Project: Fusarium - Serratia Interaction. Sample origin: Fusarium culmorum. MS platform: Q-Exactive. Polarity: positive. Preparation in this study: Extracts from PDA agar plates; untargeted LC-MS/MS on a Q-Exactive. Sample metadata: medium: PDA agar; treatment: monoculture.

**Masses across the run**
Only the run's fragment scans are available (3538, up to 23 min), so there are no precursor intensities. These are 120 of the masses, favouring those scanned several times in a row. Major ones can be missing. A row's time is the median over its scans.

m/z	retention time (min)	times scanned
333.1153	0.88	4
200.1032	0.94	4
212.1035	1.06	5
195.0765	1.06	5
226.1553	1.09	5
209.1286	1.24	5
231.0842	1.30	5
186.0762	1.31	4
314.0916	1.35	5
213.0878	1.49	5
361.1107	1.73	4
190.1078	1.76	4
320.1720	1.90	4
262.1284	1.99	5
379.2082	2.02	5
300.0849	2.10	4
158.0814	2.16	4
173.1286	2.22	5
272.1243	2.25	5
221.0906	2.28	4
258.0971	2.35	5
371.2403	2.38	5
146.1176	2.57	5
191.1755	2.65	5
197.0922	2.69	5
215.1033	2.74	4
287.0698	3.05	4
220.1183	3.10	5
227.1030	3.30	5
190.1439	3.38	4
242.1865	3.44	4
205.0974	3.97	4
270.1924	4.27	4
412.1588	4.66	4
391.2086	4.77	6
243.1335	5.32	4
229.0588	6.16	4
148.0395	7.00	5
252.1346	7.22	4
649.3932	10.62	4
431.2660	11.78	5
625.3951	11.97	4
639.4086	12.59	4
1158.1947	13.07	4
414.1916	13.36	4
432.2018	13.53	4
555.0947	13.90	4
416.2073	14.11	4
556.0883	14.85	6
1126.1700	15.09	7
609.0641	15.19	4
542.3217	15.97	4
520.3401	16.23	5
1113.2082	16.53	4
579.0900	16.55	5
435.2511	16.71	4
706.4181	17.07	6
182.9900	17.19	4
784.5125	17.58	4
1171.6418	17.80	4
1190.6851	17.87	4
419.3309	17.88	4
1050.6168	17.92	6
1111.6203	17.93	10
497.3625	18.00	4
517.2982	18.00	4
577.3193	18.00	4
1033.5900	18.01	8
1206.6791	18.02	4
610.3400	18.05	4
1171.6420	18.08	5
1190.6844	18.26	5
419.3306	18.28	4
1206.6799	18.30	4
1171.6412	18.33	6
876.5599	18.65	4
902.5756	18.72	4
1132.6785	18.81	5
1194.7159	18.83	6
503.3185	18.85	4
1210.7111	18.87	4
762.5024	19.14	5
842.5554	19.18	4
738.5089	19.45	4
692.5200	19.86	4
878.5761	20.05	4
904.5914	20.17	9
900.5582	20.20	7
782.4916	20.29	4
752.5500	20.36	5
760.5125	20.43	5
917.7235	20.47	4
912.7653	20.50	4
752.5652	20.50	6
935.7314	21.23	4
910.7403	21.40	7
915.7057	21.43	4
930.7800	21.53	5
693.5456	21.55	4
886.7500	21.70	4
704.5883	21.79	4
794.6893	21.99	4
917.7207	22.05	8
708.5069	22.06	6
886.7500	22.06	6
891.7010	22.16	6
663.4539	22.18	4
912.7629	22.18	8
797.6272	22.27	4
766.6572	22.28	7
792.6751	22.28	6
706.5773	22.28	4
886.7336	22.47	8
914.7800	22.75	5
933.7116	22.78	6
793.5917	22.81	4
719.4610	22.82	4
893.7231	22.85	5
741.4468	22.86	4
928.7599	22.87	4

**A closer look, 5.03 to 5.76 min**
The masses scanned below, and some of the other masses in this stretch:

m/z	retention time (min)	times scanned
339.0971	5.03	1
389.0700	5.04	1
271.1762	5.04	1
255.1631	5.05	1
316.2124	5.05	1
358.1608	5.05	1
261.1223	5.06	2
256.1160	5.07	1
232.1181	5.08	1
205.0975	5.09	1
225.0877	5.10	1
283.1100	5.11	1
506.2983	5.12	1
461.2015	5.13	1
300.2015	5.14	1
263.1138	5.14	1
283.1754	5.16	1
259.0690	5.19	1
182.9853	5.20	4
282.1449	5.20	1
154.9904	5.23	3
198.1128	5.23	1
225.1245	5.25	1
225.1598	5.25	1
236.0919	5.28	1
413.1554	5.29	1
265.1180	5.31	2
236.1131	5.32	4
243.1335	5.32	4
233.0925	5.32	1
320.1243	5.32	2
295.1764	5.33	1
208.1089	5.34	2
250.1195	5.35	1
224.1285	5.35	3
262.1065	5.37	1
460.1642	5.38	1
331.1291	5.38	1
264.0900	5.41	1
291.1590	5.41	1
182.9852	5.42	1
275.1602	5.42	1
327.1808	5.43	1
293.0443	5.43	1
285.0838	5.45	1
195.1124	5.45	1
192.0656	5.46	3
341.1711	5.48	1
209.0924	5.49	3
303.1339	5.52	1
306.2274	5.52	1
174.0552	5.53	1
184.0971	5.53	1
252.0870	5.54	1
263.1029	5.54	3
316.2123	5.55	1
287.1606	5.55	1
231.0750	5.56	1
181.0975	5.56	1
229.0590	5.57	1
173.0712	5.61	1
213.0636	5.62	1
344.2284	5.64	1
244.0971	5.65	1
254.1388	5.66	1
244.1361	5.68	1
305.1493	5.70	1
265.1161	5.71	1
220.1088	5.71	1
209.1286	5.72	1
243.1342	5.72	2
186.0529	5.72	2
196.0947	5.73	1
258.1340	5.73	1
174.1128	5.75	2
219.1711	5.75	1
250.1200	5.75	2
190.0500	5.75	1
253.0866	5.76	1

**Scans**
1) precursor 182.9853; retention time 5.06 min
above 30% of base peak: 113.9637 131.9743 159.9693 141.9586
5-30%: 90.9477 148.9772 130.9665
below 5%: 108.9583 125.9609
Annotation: Reads as inorganic or metal-containing ion. (p = 0.80)

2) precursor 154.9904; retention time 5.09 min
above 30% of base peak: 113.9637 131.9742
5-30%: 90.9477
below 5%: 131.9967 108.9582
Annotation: Reads as iron adduct ion (FeC4H7N2O+). (p = 0.86)

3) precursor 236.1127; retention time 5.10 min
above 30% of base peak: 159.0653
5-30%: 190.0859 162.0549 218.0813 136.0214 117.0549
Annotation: Tentatively triacetin, CC(=O)OCC(COC(C)=O)OC(C)=O (C9H14O6, [M+NH4]+). (p = 0.59).
Fragment ions: 117.0549 = C5H9O3+ (loss of C4H9NO3) | 159.0653 = C7H11O4+ (loss of C2H7NO2)
Structure candidates for C9H14O6 [M+NH4]+, most likely first: triacetin, CC(=O)OCC(COC(C)=O)OC(C)=O, p=59% | something else, p=41%

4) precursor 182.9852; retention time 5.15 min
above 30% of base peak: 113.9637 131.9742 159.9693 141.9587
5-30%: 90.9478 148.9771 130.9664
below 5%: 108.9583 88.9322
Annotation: Reads as inorganic or metal-containing ion. (p = 0.80)

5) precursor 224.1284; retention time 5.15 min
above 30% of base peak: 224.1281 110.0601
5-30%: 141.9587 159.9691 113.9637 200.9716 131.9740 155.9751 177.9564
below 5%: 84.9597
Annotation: Tentative composition C12H18NO3+.

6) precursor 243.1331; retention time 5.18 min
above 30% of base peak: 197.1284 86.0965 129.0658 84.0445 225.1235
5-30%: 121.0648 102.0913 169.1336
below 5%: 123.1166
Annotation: Ion C11H19N2O4+, likely [M+H]+ of C11H18N2O4; structure open. (p = 0.83). Likely class: Carboxylic acids and derivatives.
Fragment ions: 84.0445 = C4H6NO+ (loss of C7H13NO3) | 86.0965 = C5H12N+ (loss of C6H7NO4) | 102.0913 = C5H12NO+ (loss of C6H7NO3) | 121.0648 = C8H9O+ (loss of C3H10N2O3) | 129.0658 = C5H9N2O2+ (loss of C6H10O2) | 169.1336 = C9H17N2O+ (loss of C2H2O3) | 197.1284 = C10H17N2O2+ (loss of CH2O2) | 225.1235 = C11H17N2O3+ (loss of H2O)
Structure candidates for C11H18N2O4 [M+H]+, most likely first: 3-(5-butan-2-yl-3,6-dioxopiperazin-2-yl)propanoic acid, CCC(C)C1NC(=O)C(CCC(=O)O)NC1=O, p=7% | PyroglutamylIsoleucine, CCC(C)C(NC(=O)C1CCC(=O)N1)C(=O)O, p=6% | Pyroglutamylleucine, CC(C)CC(NC(=O)C1CCC(=O)N1)C(=O)O, p=5% | something else, p=82%

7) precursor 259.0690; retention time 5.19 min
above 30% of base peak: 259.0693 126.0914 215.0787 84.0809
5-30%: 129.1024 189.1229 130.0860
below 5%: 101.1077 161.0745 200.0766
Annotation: Neutral losses: CO2 to 215.0787. Small ions: 101.1077 C5H13N2+, 84.0809 C5H10N+. Candidate ion formulas, none certain: C8H16KN2O5+, score 0.11.

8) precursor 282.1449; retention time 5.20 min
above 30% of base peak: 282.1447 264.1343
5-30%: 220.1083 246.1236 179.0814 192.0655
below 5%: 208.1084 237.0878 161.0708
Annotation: The ion is C13H20N3O4+. (p = 0.95).
Fragment ions: 161.0708 = C9H9N2O+ (loss of C4H11NO3) | 179.0814 = C9H11N2O2+ (loss of C4H9NO2) | 192.0655 = C10H10NO3+ (loss of C3H10N2O) | 208.1084 = C10H14N3O2+ (loss of C3H6O2) | 220.1083 = C11H14N3O2+ (loss of C2H6O2) | 237.0878 = C11H13N2O4+ (loss of C2H7N) | 246.1236 = C13H16N3O2+ (loss of 2 H2O) | 264.1343 = C13H18N3O3+ (loss of H2O) | 282.1447 = C13H20N3O4+ precursor

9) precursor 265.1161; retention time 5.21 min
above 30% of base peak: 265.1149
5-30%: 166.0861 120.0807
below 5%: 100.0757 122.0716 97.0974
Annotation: Tentative composition C11H18N2NaO4+. A better scan would help confirm this. (p = 0.69).
Fragment ions: 100.0757 = C5H10NO+ (loss of C6H8NNaO3) | 120.0807 = C8H10N+ (loss of C3H8NNaO4) | 166.0861 = C9H12NO2+ (loss of C2H6NNaO2) | 265.1149 = C11H18N2NaO4+ precursor

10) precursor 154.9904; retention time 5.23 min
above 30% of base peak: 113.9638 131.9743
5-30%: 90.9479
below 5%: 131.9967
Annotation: Reads as inorganic or metal-containing ion. (p = 0.80)

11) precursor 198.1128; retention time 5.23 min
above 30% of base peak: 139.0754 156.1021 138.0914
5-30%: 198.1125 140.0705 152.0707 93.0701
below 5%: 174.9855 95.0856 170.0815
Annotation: Ion C10H16NO3+, likely [M+H]+ of C10H15NO3; structure open. (p = 0.74).
Fragment ions: 93.0701 = C7H9+ (loss of C3H7NO3) | 95.0856 = C7H11+ (loss of C3H5NO3) | 138.0914 = C8H12NO+ (loss of C2H4O2) | 139.0754 = C8H11O2+ (loss of C2H5NO) | 140.0705 = C7H10NO2+ (loss of C3H6O) | 152.0707 = C8H10NO2+ (loss of C2H6O) | 156.1021 = C8H14NO2+ (loss of C2H2O) | 170.0815 = C8H12NO3+ (loss of C2H4) | 198.1125 = C10H16NO3+ precursor

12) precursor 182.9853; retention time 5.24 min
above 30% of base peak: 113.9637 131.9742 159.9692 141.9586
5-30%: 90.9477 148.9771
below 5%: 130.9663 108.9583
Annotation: Reads as inorganic or metal-containing ion. (p = 0.80)

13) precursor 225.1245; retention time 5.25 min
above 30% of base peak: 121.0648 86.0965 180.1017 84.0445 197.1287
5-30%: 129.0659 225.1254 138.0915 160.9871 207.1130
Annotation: Ion C11H17N2O3+, likely [M+H]+ of C11H16N2O3; structure open. (p = 0.75). Likely class: Carboxylic acids and derivatives.
Fragment ions: 84.0445 = C4H6NO+ (loss of C7H11NO2) | 86.0965 = C5H12N+ (loss of C6H5NO3) | 121.0648 = C8H9O+ (loss of C3H8N2O2) | 129.0659 = C5H9N2O2+ (loss of C6H8O) | 138.0915 = C8H12NO+ (loss of C3H5NO2) | 180.1017 = C10H14NO2+ (loss of CH3NO) | 197.1287 = C10H17N2O2+ (loss of CO) | 207.1130 = C11H15N2O2+ (loss of H2O) | 225.1254 = C11H17N2O3+ precursor

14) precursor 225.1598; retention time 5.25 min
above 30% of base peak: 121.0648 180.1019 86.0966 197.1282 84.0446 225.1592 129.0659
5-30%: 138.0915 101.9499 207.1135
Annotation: The ion is C12H21N2O2+. (p = 1.00).
Fragment ions: 84.0446 = C4H6NO+ (loss of C8H15NO) | 86.0966 = C5H12N+ (loss of C7H9NO2) | 121.0648 = C8H9O+ (loss of C4H12N2O) | 129.0659 = C5H9N2O2+ (loss of C7H12) | 138.0915 = C8H12NO+ (loss of C4H9NO) | 180.1019 = C10H14NO2+ (loss of C2H7N) | 197.1282 = C10H17N2O2+ (loss of C2H4) | 225.1592 = C12H21N2O2+ precursor

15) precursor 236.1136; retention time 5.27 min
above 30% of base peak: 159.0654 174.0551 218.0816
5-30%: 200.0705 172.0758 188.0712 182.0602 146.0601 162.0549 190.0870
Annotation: The ion is C9H18NO6+. A better scan would help confirm this.

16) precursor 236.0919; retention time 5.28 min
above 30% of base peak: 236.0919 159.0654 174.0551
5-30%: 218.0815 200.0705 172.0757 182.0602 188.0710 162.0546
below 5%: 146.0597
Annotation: Ion C12H14NO4+, likely [M+H]+ of C12H13NO4; structure open. (p = 0.74).
Fragment ions: 146.0597 = C9H8NO+ (loss of C3H6O3) | 159.0654 = C7H11O4+ (loss of C5H3N) | 162.0546 = C9H8NO2+ (loss of C3H6O2) | 172.0757 = C11H10NO+ (loss of CH2O2 + H2O) | 174.0551 = C10H8NO2+ (loss of C2H6O2) | 182.0602 = C12H8NO+ (loss of 3 H2O) | 188.0710 = C11H10NO2+ (loss of CH4O2) | 200.0705 = C12H10NO2+ (loss of 2 H2O) | 218.0815 = C12H12NO3+ (loss of H2O) | 236.0919 = C12H14NO4+ precursor

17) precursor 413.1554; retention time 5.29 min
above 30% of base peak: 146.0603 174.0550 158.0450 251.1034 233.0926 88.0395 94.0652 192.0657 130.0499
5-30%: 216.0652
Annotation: Tentative composition C18H25N2O9+. (p = 0.87).
Fragment ions: 88.0395 = C3H6NO2+ | 94.0652 = C6H8N+ | 130.0499 = C5H8NO3+ | 146.0603 = C9H8NO+ | 158.0450 = C6H8NO4+ | 174.0550 = C10H8NO2+ | 192.0657 = C10H10NO3+ | 216.0652 = C12H10NO3+ (loss of C6H15NO6) | 233.0926 = C12H13N2O3+ (loss of C6H12O6) | 251.1034 = C12H15N2O4+ (loss of C6H10O5)

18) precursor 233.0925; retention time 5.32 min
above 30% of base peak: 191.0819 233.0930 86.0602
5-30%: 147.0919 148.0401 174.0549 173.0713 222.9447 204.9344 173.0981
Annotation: Tentative composition C12H13N2O3+. (p = 0.73).
Fragment ions: 86.0602 = C4H8NO+ (loss of C8H5NO2) | 147.0919 = C9H11N2+ (loss of C3H2O3) | 148.0401 = C8H6NO2+ (loss of C4H7NO) | 173.0713 = C10H9N2O+ (loss of C2H4O2) | 174.0549 = C10H8NO2+ (loss of C2H5NO) | 191.0819 = C10H11N2O2+ (loss of C2H2O) | 233.0930 = C12H13N2O3+ precursor

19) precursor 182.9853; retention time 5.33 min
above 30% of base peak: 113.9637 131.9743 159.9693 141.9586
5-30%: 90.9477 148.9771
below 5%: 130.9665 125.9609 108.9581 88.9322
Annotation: Reads as inorganic or metal-containing ion. (p = 0.80)

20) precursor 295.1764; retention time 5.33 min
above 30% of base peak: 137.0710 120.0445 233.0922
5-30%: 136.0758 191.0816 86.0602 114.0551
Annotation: Tentative composition C14H23N4O3+. The call may need more than this one scan. (p = 0.53).
Fragment ions: 86.0602 = C4H8NO+ | 114.0551 = C5H8NO2+ (loss of C9H15N3O) | 120.0445 = C7H6NO+ (loss of C7H17N3O2) | 136.0758 = C8H10NO+ (loss of C6H13N3O2) | 137.0710 = C7H9N2O+ (loss of C7H14N2O2) | 191.0816 = C10H11N2O2+ (loss of C4H12N2O)

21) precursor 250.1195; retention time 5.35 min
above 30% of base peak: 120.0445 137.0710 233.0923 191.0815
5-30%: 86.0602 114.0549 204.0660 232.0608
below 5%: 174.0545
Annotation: Likely 2-[[(2S)-2-acetamidopropanoyl]amino]benzamide, CC(=O)NC(C)C(=O)Nc1ccccc1C(N)=O (C12H15N3O3, [M+H]+). (p = 0.71). Likely class: Benzene and substituted derivatives.
Fragment ions: 86.0602 = C4H8NO+ (loss of C8H8N2O2) | 114.0549 = C5H8NO2+ (loss of C7H8N2O) | 120.0445 = C7H6NO+ (loss of C5H10N2O2) | 137.0710 = C7H9N2O+ (loss of C5H7NO2) | 191.0815 = C10H11N2O2+ (loss of C2H5NO) | 204.0660 = C11H10NO3+ (loss of CH6N2) | 233.0923 = C12H13N2O3+ (loss of NH3)
Structure candidates for C12H15N3O3 [M+H]+, most likely first: 2-[[(2S)-2-acetamidopropanoyl]amino]benzamide, CC(=O)NC(C)C(=O)Nc1ccccc1C(N)=O, p=71% | something else, p=29%

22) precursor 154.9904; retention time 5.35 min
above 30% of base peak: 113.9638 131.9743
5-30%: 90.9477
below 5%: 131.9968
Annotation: Reads as inorganic or metal-containing ion. (p = 0.80)

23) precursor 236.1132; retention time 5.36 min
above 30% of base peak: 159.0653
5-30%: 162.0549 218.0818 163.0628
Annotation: Tentatively triacetin, CC(=O)OCC(COC(C)=O)OC(C)=O (C9H14O6, [M+NH4]+). (p = 0.61).
Fragment ions: 159.0653 = C7H11O4+ (loss of C2H7NO2)
Structure candidates for C9H14O6 [M+NH4]+, most likely first: triacetin, CC(=O)OCC(COC(C)=O)OC(C)=O, p=61% | something else, p=39%

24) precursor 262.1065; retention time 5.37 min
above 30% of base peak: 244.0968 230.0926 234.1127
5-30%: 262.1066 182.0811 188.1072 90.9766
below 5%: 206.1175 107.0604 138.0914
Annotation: Neutral losses: H2O to 244.0968, CO to 234.1127.

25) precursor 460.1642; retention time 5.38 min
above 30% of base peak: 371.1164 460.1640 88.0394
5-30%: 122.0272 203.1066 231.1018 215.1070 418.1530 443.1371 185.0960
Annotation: Formula only (level 4): ion C20H30NO9S+; adduct uncertain.
Fragment ions: 185.0960 = C13H13O+ | 203.1066 = C13H15O2+ | 215.1070 = C14H15O2+ | 231.1018 = C14H15O3+ | 371.1164 = C17H23O7S+ (loss of C3H7NO2) | 418.1530 = C18H28NO8S+ (loss of C2H2O) | 443.1371 = C20H27O9S+ (loss of NH3) | 460.1640 = C20H30NO9S+ precursor

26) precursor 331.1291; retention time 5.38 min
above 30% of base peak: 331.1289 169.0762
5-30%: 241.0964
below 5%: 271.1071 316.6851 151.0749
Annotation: Neutral losses: C6H10O5 to 169.0762. Candidate ion formulas, none certain: C17H19N2O5+, score 0.80. If right, neutral C17H18N2O5, [M+H]+. If C17H19N2O5+: assigned ions: 271.1071 C15H15N2O3+, 241.0964 C14H13N2O2+, 169.0762 C11H9N2+.

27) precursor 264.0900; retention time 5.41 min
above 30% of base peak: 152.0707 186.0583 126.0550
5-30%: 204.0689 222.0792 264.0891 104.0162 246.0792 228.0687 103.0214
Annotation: C10H18NO5S+ fits the precursor's mass; [M+H]+ of C10H17NO5S. Structure not assigned.
Fragment ions: 103.0214 = C4H7OS+ (loss of C6H11NO4) | 104.0162 = C3H6NOS+ (loss of C7H12O4) | 126.0550 = C6H8NO2+ (loss of C4H10O3S) | 152.0707 = C8H10NO2+ | 186.0583 = C8H12NO2S+ (loss of C2H6O3) | 204.0689 = C8H14NO3S+ (loss of C2H4O2) | 222.0792 = C8H16NO4S+ (loss of C2H2O) | 228.0687 = C10H14NO3S+ (loss of 2 H2O) | 246.0792 = C10H16NO4S+ (loss of H2O) | 264.0891 = C10H18NO5S+ precursor

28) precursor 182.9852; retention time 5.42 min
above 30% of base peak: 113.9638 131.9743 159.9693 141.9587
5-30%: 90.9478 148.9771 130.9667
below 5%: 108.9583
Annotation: Reads as inorganic or metal-containing ion. (p = 0.80)

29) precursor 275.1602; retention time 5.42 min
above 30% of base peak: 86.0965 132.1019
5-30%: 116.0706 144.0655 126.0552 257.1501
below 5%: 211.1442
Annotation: Ion C12H23N2O5+, likely [M+H]+ of C12H22N2O5; structure open. (p = 0.96). Likely class: Carboxylic acids and derivatives.
Fragment ions: 86.0965 = C5H12N+ (loss of C7H11NO5) | 116.0706 = C5H10NO2+ (loss of C7H13NO3) | 126.0552 = C6H8NO2+ (loss of C6H15NO3) | 132.1019 = C6H14NO2+ (loss of C6H9NO3) | 144.0655 = C6H10NO3+ (loss of C6H13NO2) | 211.1442 = C11H19N2O2+ (loss of CH2O2 + H2O) | 257.1501 = C12H21N2O4+ (loss of H2O)

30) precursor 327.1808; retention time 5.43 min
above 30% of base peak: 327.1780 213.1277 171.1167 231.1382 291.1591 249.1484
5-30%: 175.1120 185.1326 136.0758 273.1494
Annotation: Neutral losses: 2 H2O to 291.1591, 3 H2O to 273.1494. Candidate ion formulas, none certain: C17H27O6+, score 0.82. If right, neutral C17H26O6, [M+H]+. If C17H27O6+: fragment formulas: 291.1591 C17H23O4+, 273.1494 C17H21O3+, 249.1484 C15H21O3+, 231.1382 C15H19O2+, 213.1277 C15H17O+, 185.1326 C14H17+, 175.1120 C12H15O+, 171.1167 C13H15+.

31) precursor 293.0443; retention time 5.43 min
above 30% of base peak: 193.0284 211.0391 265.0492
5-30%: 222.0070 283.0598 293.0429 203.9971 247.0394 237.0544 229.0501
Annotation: Reads as metal adduct ion. (p = 0.54)

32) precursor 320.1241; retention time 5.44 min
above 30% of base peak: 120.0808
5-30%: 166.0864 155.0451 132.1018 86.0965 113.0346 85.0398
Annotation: Formula C15H17N3O5 ([M+H]+), rings plus double bonds: 9. No structure assigned.
Fragment ions: 85.0398 = C3H5N2O+ | 86.0965 = C5H12N+ | 113.0346 = C4H5N2O2+ | 120.0808 = C8H10N+ | 155.0451 = C6H7N2O3+ (loss of C9H11NO2) | 166.0864 = C9H12NO2+ (loss of C6H6N2O3)

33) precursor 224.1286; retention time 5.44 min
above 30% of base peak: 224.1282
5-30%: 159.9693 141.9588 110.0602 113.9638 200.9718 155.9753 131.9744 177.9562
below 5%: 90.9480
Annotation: The ion is C12H18NO3+. A better scan would help confirm this.

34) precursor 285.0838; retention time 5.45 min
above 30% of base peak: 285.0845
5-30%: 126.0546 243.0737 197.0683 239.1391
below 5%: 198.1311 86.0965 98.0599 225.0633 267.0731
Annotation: Ion C13H14N2NaO4+, likely [M+Na]+ of C13H14N2O4; structure open. (p = 0.97).
Fragment ions: 98.0599 = C5H8NO+ (loss of C8H6NNaO3) | 126.0546 = C6H8NO2+ (loss of C7H6NNaO2) | 197.0683 = C10H10N2NaO+ (loss of C3H4O3) | 225.0633 = C11H10N2NaO2+ (loss of C2H4O2) | 243.0737 = C11H12N2NaO3+ (loss of C2H2O) | 267.0731 = C13H12N2NaO3+ (loss of H2O) | 285.0845 = C13H14N2NaO4+ precursor
Structure candidates for C13H14N2O4 [M+Na]+, most likely first: 2-acetamido-3-(5-hydroxy-1H-indol-3-yl)propanoic acid, CC(=O)NC(Cc1c[nH]c2ccc(O)cc12)C(=O)O, p=14% | CC(=O)NC(Cc1c[nH]c2cc(O)ccc12)C(=O)O, p=5% | something else, p=81%

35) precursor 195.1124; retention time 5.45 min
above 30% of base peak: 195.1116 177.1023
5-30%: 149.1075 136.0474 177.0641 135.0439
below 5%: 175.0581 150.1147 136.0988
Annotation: Ion C10H15N2O2+, likely [M+H]+ of C10H14N2O2; structure open. (p = 0.89).
Fragment ions: 135.0439 = C8H7O2+ (loss of C2H8N2) | 149.1075 = C9H13N2+ (loss of CH2O2) | 177.1023 = C10H13N2O+ (loss of H2O) | 195.1116 = C10H15N2O2+ precursor
Structure candidates for C10H14N2O2 [M+H]+, most likely first: Cc1nc(C)c(CCC(=O)O)nc1C (in silico), p=14% | something else, p=86%

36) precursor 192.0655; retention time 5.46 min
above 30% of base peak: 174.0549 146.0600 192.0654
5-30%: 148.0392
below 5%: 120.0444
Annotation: The ion is C10H10NO3+. (p = 1.00).
Fragment ions: 120.0444 = C7H6NO+ (loss of C3H4O2) | 146.0600 = C9H8NO+ (loss of CH2O2) | 148.0392 = C8H6NO2+ (loss of C2H4O) | 174.0549 = C10H8NO2+ (loss of H2O) | 192.0654 = C10H10NO3+ precursor

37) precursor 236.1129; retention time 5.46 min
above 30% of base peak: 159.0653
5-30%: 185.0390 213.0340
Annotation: Tentatively triacetin, CC(=O)OCC(COC(C)=O)OC(C)=O (C9H14O6, [M+NH4]+). (p = 0.51).
Fragment ions: 159.0653 = C7H11O4+ (loss of C2H7NO2)
Structure candidates for C9H14O6 [M+NH4]+, most likely first: triacetin, CC(=O)OCC(COC(C)=O)OC(C)=O, p=51% | something else, p=49%

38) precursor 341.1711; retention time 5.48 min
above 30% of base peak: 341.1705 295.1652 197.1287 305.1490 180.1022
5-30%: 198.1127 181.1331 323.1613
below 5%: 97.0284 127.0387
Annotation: The ion is C16H25N2O6+. (p = 1.00).
Fragment ions: 97.0284 = C5H5O2+ | 127.0387 = C6H7O3+ | 180.1022 = C10H14NO2+ (loss of C6H11NO4) | 181.1331 = C10H17N2O+ (loss of C6H8O5) | 197.1287 = C10H17N2O2+ (loss of C6H8O4) | 198.1127 = C10H16NO3+ (loss of C6H9NO3) | 295.1652 = C15H23N2O4+ (loss of CH2O2) | 305.1490 = C16H21N2O4+ (loss of 2 H2O) | 323.1613 = C16H23N2O5+ (loss of H2O) | 341.1705 = C16H25N2O6+ precursor
Structure candidates for C16H24N2O6 [M+H]+, most likely first: Miridesap, O=C(O)C1CCCN1C(=O)CCCCC(=O)N1CCCC1C(=O)O, p=19% | something else, p=81%

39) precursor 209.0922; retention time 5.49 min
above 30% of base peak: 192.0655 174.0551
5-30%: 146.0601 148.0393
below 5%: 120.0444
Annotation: The ion is C10H13N2O3+. (p = 1.00).
Fragment ions: 146.0601 = C9H8NO+ (loss of CH5NO2) | 148.0393 = C8H6NO2+ (loss of C2H7NO) | 174.0551 = C10H8NO2+ (loss of H2O + NH3) | 192.0655 = C10H10NO3+ (loss of NH3)

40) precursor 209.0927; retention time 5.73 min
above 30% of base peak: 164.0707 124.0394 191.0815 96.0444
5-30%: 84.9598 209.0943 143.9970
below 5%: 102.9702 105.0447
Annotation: Ion C10H13N2O3+, likely [M+H]+ of C10H12N2O3; structure open. (p = 0.73).
Fragment ions: 96.0444 = C5H6NO+ (loss of C5H7NO2) | 124.0394 = C6H6NO2+ (loss of C4H7NO) | 164.0707 = C9H10NO2+ (loss of CH3NO) | 191.0815 = C10H11N2O2+ (loss of H2O) | 209.0943 = C10H13N2O3+ precursor

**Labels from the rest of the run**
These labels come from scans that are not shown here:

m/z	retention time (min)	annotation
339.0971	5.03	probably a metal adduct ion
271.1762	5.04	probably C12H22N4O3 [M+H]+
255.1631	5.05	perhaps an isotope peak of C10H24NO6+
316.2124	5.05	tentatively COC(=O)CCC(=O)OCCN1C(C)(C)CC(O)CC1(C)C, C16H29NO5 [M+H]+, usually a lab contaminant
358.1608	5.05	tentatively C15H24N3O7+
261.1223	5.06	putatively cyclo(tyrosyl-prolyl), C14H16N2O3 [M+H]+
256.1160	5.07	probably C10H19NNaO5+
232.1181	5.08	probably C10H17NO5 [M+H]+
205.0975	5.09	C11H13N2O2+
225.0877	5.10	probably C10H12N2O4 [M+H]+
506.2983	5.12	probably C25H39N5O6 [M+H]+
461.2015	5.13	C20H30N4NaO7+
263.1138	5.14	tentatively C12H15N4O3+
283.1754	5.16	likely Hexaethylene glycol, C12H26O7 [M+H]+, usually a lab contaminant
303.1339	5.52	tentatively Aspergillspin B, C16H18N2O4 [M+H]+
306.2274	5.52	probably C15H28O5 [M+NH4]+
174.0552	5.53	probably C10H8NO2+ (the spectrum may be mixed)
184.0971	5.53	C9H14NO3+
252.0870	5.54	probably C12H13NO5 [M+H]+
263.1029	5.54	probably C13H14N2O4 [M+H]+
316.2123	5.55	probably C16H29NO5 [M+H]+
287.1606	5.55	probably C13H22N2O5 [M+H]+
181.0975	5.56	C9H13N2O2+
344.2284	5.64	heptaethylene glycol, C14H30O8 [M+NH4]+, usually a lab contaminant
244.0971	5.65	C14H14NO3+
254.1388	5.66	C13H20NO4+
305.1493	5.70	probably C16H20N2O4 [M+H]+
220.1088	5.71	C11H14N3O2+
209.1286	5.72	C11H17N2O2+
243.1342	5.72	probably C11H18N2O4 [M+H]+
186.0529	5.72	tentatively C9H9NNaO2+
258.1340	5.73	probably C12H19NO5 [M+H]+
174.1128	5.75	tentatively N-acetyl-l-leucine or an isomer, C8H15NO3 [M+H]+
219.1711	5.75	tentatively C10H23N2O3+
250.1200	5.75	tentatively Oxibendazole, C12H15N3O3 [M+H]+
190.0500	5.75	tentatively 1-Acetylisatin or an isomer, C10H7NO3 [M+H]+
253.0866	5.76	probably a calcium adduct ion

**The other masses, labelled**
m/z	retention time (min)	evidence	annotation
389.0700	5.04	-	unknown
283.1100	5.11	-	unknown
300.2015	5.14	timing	probably [M+NH4]+ of the molecule that gives 283.1754 (likely Hexaethylene glycol), usually a lab contaminant
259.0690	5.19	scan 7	unknown
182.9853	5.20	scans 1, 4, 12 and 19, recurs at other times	probably an inorganic or metal-containing ion (perhaps background, or a peak's tail)
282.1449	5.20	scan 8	C13H20N3O4+
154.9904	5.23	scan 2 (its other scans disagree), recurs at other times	probably an iron adduct ion (perhaps background, or a peak's tail)
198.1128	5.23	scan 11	probably C10H15NO3 [M+H]+
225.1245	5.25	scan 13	probably C11H16N2O3 [M+H]+
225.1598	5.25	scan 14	C12H21N2O2+
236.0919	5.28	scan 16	probably C12H13NO4 [M+H]+
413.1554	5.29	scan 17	tentatively C18H25N2O9+
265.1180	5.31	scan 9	tentatively C11H18N2NaO4+
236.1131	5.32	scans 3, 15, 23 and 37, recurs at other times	tentatively triacetin, C9H14O6 [M+NH4]+ (perhaps background, or a peak's tail)
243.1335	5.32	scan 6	probably C11H18N2O4 [M+H]+
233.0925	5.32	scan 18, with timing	probably [M+H-NH3]+ of the molecule that gives 250.1195 (C12H15N3O3)
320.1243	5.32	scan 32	probably C15H17N3O5 [M+H]+
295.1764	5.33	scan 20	tentatively C14H23N4O3+
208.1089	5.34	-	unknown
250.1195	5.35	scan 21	likely 2-[[(2S)-2-acetamidopropanoyl]amino]benzamide, C12H15N3O3 [M+H]+
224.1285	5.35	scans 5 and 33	tentatively C12H18NO3+
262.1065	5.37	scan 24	unknown
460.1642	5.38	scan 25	C20H30NO9S+
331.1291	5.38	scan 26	unknown
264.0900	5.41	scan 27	probably C10H17NO5S [M+H]+
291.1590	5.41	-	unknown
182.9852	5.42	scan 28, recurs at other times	probably an inorganic or metal-containing ion (perhaps background, or a peak's tail)
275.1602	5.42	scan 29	probably C12H22N2O5 [M+H]+
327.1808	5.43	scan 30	unknown
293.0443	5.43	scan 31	probably a metal adduct ion
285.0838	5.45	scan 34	probably C13H14N2O4 [M+Na]+
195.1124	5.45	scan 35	probably C10H14N2O2 [M+H]+
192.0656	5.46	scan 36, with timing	probably [M+H-NH3]+ of the molecule that gives 209.0924 (C10H12N2O3)
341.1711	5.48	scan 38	C16H25N2O6+
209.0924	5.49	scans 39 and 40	probably C10H12N2O3 [M+H]+
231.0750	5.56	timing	probably [M+Na]+ of the molecule that gives 209.0924 (C10H12N2O3)
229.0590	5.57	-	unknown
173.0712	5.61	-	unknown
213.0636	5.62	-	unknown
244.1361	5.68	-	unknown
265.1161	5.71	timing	probably [M+Na]+ of the molecule that gives 243.1342 (C11H18N2O4)
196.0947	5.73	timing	probably [M+Na]+ of the molecule that gives 174.1128 (tentatively N-acetyl-l-leucine or an isomer)

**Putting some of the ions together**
- At 5.16 min, 2 masses probably come from one molecule, likely Hexaethylene glycol (C12H26O7), usually a lab contaminant: 283.1754 [M+H]+ and 300.2015 [M+NH4]+.
- At 5.35 min, 2 masses probably come from one molecule, likely 2-[[(2S)-2-acetamidopropanoyl]amino]benzamide (C12H15N3O3): 250.1195 [M+H]+ and 233.0925 [M+H-NH3]+.
- At 5.49 min, 3 masses probably come from one molecule, C10H12N2O3: 209.0924 [M+H]+, 231.0750 [M+Na]+ and 192.0656 [M+H-NH3]+.
- At 5.72 min, 2 masses probably come from one molecule, C11H18N2O4: 243.1342 [M+H]+ and 265.1161 [M+Na]+.
- At 5.75 min, 2 masses probably come from one molecule, tentatively N-acetyl-l-leucine or an isomer (C8H15NO3): 174.1128 [M+H]+ and 196.0947 [M+Na]+.